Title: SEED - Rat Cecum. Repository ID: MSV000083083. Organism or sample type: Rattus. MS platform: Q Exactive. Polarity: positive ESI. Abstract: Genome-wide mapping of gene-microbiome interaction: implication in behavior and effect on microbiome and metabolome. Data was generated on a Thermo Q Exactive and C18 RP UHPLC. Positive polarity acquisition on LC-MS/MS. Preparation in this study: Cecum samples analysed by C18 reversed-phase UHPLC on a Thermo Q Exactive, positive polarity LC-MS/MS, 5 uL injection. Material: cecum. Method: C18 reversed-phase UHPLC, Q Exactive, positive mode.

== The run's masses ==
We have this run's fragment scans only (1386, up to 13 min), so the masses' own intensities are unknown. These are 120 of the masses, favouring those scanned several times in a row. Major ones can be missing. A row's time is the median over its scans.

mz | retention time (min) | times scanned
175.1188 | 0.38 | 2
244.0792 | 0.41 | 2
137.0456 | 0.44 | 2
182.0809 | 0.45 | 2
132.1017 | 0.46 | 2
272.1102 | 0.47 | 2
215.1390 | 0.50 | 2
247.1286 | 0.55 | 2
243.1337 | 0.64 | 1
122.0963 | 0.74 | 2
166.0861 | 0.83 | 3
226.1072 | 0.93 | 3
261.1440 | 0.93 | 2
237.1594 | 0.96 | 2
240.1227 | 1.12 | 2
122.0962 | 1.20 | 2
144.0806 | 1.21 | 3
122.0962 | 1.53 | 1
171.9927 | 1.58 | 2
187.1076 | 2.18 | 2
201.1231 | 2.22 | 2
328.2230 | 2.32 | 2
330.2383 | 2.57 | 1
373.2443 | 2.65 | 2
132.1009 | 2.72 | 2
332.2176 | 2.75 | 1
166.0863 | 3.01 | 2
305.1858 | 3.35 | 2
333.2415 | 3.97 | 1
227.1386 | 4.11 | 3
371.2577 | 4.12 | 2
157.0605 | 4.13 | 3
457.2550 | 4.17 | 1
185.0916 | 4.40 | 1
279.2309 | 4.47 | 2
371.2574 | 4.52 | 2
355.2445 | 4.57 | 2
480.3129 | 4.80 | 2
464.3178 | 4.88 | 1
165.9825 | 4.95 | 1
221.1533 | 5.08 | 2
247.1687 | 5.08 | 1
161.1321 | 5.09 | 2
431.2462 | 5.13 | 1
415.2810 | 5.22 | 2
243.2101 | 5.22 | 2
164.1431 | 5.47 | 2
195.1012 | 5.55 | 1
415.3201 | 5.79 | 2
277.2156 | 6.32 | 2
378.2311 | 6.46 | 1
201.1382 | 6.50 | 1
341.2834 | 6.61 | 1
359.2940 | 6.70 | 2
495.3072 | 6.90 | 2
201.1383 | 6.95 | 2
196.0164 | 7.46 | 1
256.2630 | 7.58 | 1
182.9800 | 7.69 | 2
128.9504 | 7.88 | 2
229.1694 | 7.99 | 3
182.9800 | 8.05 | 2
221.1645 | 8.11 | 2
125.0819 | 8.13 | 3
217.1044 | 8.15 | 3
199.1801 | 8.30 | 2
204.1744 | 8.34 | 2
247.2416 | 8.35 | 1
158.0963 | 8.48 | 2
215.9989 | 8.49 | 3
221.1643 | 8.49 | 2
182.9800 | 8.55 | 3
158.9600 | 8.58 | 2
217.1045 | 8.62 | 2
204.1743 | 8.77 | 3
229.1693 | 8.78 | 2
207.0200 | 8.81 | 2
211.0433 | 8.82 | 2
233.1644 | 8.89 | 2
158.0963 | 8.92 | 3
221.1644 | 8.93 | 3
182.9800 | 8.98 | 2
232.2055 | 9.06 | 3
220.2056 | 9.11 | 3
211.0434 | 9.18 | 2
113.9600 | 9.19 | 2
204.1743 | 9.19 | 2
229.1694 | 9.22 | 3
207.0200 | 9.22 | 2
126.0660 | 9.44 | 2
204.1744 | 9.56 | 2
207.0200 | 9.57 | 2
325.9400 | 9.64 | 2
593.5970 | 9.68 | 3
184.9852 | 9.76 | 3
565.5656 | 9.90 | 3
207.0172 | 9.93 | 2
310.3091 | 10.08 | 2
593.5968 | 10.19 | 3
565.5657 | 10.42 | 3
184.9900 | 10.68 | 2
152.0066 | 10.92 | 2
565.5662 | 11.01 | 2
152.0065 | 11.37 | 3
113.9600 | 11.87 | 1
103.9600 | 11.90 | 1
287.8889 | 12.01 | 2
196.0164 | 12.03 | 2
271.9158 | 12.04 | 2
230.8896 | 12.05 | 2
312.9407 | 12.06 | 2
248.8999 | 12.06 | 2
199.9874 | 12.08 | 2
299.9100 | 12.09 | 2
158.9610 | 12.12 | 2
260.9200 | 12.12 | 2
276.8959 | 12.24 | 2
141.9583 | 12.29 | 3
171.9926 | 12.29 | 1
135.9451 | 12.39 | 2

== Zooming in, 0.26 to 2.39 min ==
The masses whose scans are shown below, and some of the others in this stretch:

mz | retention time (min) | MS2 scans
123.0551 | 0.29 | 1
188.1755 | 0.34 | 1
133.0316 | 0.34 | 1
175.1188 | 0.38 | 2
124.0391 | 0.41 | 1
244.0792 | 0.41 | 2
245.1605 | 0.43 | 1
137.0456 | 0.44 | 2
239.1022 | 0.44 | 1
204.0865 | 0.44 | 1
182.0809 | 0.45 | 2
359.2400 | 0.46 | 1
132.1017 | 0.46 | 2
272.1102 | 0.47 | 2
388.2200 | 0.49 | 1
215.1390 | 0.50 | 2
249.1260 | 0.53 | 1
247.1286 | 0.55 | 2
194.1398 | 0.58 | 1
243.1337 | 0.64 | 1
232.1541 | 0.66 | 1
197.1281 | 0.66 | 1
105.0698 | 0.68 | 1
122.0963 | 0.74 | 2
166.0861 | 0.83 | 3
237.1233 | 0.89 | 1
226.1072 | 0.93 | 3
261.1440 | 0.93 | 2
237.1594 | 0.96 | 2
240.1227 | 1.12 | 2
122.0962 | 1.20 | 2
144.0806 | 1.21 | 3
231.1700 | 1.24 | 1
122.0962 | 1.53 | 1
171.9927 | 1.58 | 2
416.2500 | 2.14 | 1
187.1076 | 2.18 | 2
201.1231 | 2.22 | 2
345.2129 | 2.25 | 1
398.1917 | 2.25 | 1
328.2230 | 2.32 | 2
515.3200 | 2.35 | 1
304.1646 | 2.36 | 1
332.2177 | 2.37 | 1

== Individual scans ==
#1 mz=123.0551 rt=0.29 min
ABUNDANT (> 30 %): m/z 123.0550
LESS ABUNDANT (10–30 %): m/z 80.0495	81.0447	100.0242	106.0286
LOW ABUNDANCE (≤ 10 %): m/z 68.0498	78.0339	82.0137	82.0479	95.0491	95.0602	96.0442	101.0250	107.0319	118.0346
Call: Ion formula C6H7N2O+; adduct and structure open.
Annotated peaks: 123.0550 C6H7N2O+ (precursor); 106.0286 C6H4NO+ (NH3 lost); 96.0442 C5H6NO+ (HCN lost); 95.0602 C5H7N2+ (CO lost); 81.0447 C4H5N2+ (C2H2O lost); 80.0495 C5H6N+ (HNCO lost); 78.0339 C5H4N+ (CH3NO lost); 68.0498 C4H6N+ (C2HNO lost)

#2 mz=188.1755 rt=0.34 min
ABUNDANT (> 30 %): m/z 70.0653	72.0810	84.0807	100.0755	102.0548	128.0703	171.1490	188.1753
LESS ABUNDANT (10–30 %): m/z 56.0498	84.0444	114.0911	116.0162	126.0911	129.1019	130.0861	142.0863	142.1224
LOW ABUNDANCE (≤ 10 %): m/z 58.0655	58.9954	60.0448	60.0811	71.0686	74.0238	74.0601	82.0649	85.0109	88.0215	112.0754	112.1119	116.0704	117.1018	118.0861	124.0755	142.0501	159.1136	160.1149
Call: C9H22N3O+; most likely C9H21N3O as [M+H]+. No structure assigned.
Annotated peaks: 188.1753 C9H22N3O+ (precursor); 171.1490 C9H19N2O+ (NH3 lost); 142.1224 C8H16NO+ (CH6N2 lost); 129.1019 C6H13N2O+ (C3H9N lost); 114.0911 C6H12NO+ (C3H10N2 lost); 112.1119 C7H14N+ (C2H8N2O lost); 100.0755 C5H10NO+ (C4H12N2 lost); 84.0807 C5H10N+; 84.0444 C4H6NO+; 72.0810 C4H10N+; 70.0653 C4H8N+; 60.0448 C2H6NO+; 58.0655 C3H8N+; 56.0498 C3H6N+
Candidates for C9H21N3O [M+H]+, with the chance of each: N1-Acetylspermidine, CC(=O)NCCCNCCCCN, p=27%; something else, p=73%

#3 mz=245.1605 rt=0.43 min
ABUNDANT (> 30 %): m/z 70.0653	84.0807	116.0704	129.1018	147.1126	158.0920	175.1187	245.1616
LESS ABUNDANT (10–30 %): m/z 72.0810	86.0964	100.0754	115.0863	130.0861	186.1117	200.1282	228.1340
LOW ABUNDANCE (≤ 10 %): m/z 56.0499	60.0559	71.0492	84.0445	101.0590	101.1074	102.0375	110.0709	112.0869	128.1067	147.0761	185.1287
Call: C10H21N4O3+; most likely C10H20N4O3 as [M+H]+. No structure assigned. Likely class: Carboxylic acids and derivatives.
Annotated peaks: 245.1616 C10H21N4O3+ (precursor); 228.1340 C10H18N3O3+ (NH3 lost); 186.1117 C9H16NO3+ (CH5N3 lost); 185.1287 C9H17N2O2+ (CH4N2O lost); 175.1187 C6H15N4O2+ (C4H6O lost); 158.0920 C6H12N3O2+ (C4H9NO lost); 147.1126 C6H15N2O2+ (C4H6N2O lost); 147.0761 C5H11N2O3+ (C5H10N2 lost); 130.0861 C6H12NO2+; 129.1018 C6H13N2O+; 116.0704 C5H10NO2+; 115.0863 C5H11N2O+; 112.0869 C5H10N3+; 100.0754 C5H10NO+; 86.0964 C5H12N+; 84.0807 C5H10N+; 84.0445 C4H6NO+; 72.0810 C4H10N+; 70.0653 C4H8N+

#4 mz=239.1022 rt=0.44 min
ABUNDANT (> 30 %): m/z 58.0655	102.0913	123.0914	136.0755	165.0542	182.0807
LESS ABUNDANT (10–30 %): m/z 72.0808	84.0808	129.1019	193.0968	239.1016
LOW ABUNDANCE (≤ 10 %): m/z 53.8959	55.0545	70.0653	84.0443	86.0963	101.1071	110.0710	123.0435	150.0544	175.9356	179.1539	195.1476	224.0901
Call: [M+H]+ of C11H14N2O4: Gly-Tyr, NCC(=O)NC(Cc1ccc(O)cc1)C(=O)O, or an isomer much like it. Likely class: Carboxylic acids and derivatives.
Annotated peaks: 239.1016 C11H15N2O4+ (precursor); 193.0968 C10H13N2O2+ (CH2O2 lost); 182.0807 C9H12NO3+ (C2H3NO lost); 165.0542 C9H9O3+ (C2H6N2O lost); 150.0544 C8H8NO2+ (C3H7NO2 lost); 136.0755 C8H10NO+; 123.0914 C7H11N2+; 123.0435 C7H7O2+; 102.0913 C5H12NO+; 86.0963 C5H12N+; 84.0808 C5H10N+; 84.0443 C4H6NO+; 72.0808 C4H10N+; 70.0653 C4H8N+; 58.0655 C3H8N+; 55.0545 C4H7+

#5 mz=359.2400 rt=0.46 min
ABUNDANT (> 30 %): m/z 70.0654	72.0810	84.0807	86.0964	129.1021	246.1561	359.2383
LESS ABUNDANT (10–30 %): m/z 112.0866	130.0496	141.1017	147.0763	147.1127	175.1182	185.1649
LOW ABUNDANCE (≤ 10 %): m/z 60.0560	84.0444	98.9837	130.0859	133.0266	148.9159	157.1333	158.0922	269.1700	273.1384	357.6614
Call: C15H31N6O4+; most likely C15H30N6O4 as [M+H]+. No structure assigned. Likely class: Polypeptides.
Annotated peaks: 359.2383 C15H31N6O4+ (precursor); 246.1561 C9H20N5O3+; 185.1649 C10H21N2O+; 175.1182 C6H15N4O2+; 158.0922 C6H12N3O2+; 157.1333 C8H17N2O+; 147.1127 C6H15N2O2+; 147.0763 C5H11N2O3+; 141.1017 C7H13N2O+; 130.0859 C6H12NO2+; 130.0496 C5H8NO3+; 129.1021 C6H13N2O+; 112.0866 C5H10N3+; 86.0964 C5H12N+; 84.0807 C5H10N+; 84.0444 C4H6NO+; 72.0810 C4H10N+; 70.0654 C4H8N+

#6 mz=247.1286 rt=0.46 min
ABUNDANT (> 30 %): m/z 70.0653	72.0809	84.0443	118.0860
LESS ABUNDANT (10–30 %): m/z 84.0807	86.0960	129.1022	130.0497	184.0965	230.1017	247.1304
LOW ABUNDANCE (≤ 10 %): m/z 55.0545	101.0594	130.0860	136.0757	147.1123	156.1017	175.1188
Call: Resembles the [M+H]+ spectrum of gamma-Glutamylleucine (CC(C)CC(NC(=O)CCC(N)C(=O)O)C(=O)O, m/z 261.1445); the precursor differs by -CH2. Likely C10H18N2O5, observed as [M+H]+. Likely change: one CH2 fewer (demethylated form or lower homolog). Treat the relationship as a lead only.
Annotated peaks: 247.1304 C10H19N2O5+ (precursor); 230.1017 C10H16NO5+ (NH3 lost); 184.0965 C9H14NO3+ (CH5NO2 lost); 156.1017 C8H14NO2+ (C2H5NO3 lost); 130.0497 C5H8NO3+; 118.0860 C5H12NO2+; 86.0960 C5H12N+; 84.0443 C4H6NO+; 72.0809 C4H10N+

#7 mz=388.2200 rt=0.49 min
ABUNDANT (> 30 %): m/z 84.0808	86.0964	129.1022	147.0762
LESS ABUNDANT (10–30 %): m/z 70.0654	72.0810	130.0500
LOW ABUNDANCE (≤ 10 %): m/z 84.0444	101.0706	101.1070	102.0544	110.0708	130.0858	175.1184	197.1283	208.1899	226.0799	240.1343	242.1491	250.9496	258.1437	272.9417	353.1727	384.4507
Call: Ion formula C16H30N5O6+; adduct and structure open.
Annotated peaks: 258.1437 C11H20N3O4+; 242.1491 C11H20N3O3+; 240.1343 C11H18N3O3+; 197.1283 C10H17N2O2+; 175.1184 C6H15N4O2+; 147.0762 C5H11N2O3+; 130.0858 C6H12NO2+; 130.0500 C5H8NO3+; 129.1022 C6H13N2O+; 110.0708 C5H8N3+; 102.0544 C4H8NO2+; 101.1070 C5H13N2+; 101.0706 C4H9N2O+; 86.0964 C5H12N+; 84.0808 C5H10N+; 84.0444 C4H6NO+; 72.0810 C4H10N+; 70.0654 C4H8N+

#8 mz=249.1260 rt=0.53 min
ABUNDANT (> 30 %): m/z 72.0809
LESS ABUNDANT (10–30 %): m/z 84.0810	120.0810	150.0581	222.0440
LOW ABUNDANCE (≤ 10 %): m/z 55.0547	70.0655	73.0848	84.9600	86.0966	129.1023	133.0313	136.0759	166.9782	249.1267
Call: C10H20N2O3S, [M+H]+: CSCCC(NC(=O)C(N)C(C)C)C(=O)O or an isomer (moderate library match).
Annotated peaks: 249.1267 C10H21N2O3S+ (precursor); 150.0581 C5H12NO2S+ (C5H9NO lost); 133.0313 C5H9O2S+; 86.0966 C5H12N+; 84.0810 C5H10N+; 72.0809 C4H10N+; 70.0655 C4H8N+; 55.0547 C4H7+

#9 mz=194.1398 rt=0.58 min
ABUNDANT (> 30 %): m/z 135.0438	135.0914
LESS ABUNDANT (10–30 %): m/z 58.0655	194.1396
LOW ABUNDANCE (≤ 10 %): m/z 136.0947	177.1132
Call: C9H16N5+; most likely C9H15N5 as [M+H]+. No structure assigned.
Annotated peaks: 194.1396 C9H16N5+ (precursor); 135.0914 C8H11N2+ (CH5N3 lost); 58.0655 C3H8N+

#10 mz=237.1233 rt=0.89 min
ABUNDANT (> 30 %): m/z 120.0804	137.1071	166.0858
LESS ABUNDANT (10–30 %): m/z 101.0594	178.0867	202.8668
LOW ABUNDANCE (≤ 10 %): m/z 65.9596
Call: C12H17N2O3+; most likely C12H16N2O3 as [M+H]+. No structure assigned.
Annotated peaks: 178.0867 C10H12NO2+ (C2H5NO lost); 166.0858 C9H12NO2+ (C3H5NO lost); 137.1071 C8H13N2+; 120.0804 C8H10N+; 101.0594 C5H9O2+

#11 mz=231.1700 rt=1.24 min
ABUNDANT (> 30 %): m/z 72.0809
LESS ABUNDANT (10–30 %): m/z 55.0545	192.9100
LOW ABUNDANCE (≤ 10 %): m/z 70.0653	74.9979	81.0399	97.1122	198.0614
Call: C11H23N2O3+; most likely C11H22N2O3 as [M+H]+. No structure assigned.
Annotated peaks: 72.0809 C4H10N+; 70.0653 C4H8N+; 55.0545 C4H7+
Candidates for C11H22N2O3 [M+H]+, with the chance of each: ValylIsoleucine, CCC(C)C(NC(=O)C(N)C(C)C)C(=O)O, p=22%; Valylleucine, CC(C)CC(NC(=O)C(N)C(C)C)C(=O)O, p=12%; something else, p=66%

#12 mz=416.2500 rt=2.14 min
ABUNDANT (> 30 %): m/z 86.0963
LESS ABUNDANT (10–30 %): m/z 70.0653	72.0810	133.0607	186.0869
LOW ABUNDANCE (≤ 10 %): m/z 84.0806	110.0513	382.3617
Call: C18H34N5O6+; most likely C18H33N5O6 as [M+H]+. No structure assigned.
Annotated peaks: 186.0869 C7H12N3O3+; 133.0607 C4H9N2O3+; 86.0963 C5H12N+; 84.0806 C5H10N+; 72.0810 C4H10N+; 70.0653 C4H8N+

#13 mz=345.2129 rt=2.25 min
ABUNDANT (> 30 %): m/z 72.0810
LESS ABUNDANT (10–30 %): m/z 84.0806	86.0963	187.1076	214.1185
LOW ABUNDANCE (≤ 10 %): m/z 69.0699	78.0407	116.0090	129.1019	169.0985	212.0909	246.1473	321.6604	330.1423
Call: C15H29N4O5+; most likely C15H28N4O5 as [M+H]+. No structure assigned.
Annotated peaks: 214.1185 C9H16N3O3+; 212.0909 C10H14NO4+; 187.1076 C8H15N2O3+; 129.1019 C6H13N2O+; 86.0963 C5H12N+; 84.0806 C5H10N+; 72.0810 C4H10N+; 69.0699 C5H9+
Candidates for C15H28N4O5 [M+H]+, with the chance of each: Val-Asn-Ile, CCC(C)C(NC(=O)C(CC(N)=O)NC(=O)C(N)C(C)C)C(=O)O, p=15%; something else, p=85%

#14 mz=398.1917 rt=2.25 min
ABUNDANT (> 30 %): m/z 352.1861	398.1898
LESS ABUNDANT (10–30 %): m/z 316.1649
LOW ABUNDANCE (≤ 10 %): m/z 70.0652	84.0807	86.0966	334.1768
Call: Ion C18H28N3O7+; neutral C18H27N3O7, RDBE 7; structure open.
Annotated peaks: 398.1898 C18H28N3O7+ (precursor); 352.1861 C17H26N3O5+ (CH2O2 lost); 334.1768 C17H24N3O4+ (CH2O2 + H2O lost); 316.1649 C17H22N3O3+; 86.0966 C5H12N+; 84.0807 C5H10N+; 70.0652 C4H8N+

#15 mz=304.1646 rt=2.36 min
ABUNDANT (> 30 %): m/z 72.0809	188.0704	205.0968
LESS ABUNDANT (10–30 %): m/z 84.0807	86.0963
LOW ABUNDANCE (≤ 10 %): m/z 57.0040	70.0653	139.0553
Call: [M+H]+ of C16H21N3O3. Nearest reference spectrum Val-trp, CC(C)C(N)C(=O)NC(Cc1c[nH]c2ccccc12)C(=O)O; the fit is partial, so an isomer is as likely.
Annotated peaks: 205.0968 C11H13N2O2+ (C5H9NO lost); 188.0704 C11H10NO2+; 86.0963 C5H12N+; 84.0807 C5H10N+; 72.0809 C4H10N+; 70.0653 C4H8N+

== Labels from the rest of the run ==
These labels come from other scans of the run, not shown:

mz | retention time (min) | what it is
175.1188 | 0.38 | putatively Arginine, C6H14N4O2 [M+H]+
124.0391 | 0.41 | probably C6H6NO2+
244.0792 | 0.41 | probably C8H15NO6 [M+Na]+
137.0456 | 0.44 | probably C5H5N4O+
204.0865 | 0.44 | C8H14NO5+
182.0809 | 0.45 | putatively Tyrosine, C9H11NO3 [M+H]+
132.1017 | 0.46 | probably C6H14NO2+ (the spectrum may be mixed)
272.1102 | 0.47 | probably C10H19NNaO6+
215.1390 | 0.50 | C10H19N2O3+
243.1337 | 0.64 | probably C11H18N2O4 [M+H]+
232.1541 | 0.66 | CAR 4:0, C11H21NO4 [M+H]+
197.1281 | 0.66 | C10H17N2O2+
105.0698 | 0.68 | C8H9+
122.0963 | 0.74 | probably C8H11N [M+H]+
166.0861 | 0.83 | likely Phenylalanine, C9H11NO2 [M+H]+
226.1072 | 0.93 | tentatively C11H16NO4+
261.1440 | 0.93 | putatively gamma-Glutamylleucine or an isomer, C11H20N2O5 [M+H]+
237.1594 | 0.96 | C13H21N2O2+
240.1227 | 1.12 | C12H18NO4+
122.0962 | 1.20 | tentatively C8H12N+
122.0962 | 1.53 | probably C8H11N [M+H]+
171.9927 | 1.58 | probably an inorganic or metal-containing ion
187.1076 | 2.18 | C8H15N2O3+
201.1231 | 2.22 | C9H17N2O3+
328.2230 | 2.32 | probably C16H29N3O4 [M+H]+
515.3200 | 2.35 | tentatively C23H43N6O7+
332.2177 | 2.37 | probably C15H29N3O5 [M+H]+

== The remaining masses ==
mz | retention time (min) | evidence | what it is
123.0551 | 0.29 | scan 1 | C6H7N2O+
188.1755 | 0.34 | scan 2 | probably C9H21N3O [M+H]+
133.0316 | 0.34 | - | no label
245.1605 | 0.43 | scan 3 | probably C10H20N4O3 [M+H]+
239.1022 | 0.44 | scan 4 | Gly-Tyr or an isomer, C11H14N2O4 [M+H]+
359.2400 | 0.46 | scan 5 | probably C15H30N6O4 [M+H]+
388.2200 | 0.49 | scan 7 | C16H30N5O6+
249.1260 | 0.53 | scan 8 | tentatively CSCCC(NC(=O)C(N)C(C)C)C(=O)O or an isomer, C10H20N2O3S [M+H]+
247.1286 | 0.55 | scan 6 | probably C10H18N2O5 [M+H]+
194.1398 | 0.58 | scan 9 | probably C9H15N5 [M+H]+
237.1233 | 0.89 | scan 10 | probably C12H16N2O3 [M+H]+
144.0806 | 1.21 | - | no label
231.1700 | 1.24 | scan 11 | probably C11H22N2O3 [M+H]+
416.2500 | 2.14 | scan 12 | probably C18H33N5O6 [M+H]+
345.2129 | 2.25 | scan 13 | probably C15H28N4O5 [M+H]+
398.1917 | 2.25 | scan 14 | C18H28N3O7+
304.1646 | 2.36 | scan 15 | tentatively Val-trp or an isomer, C16H21N3O3 [M+H]+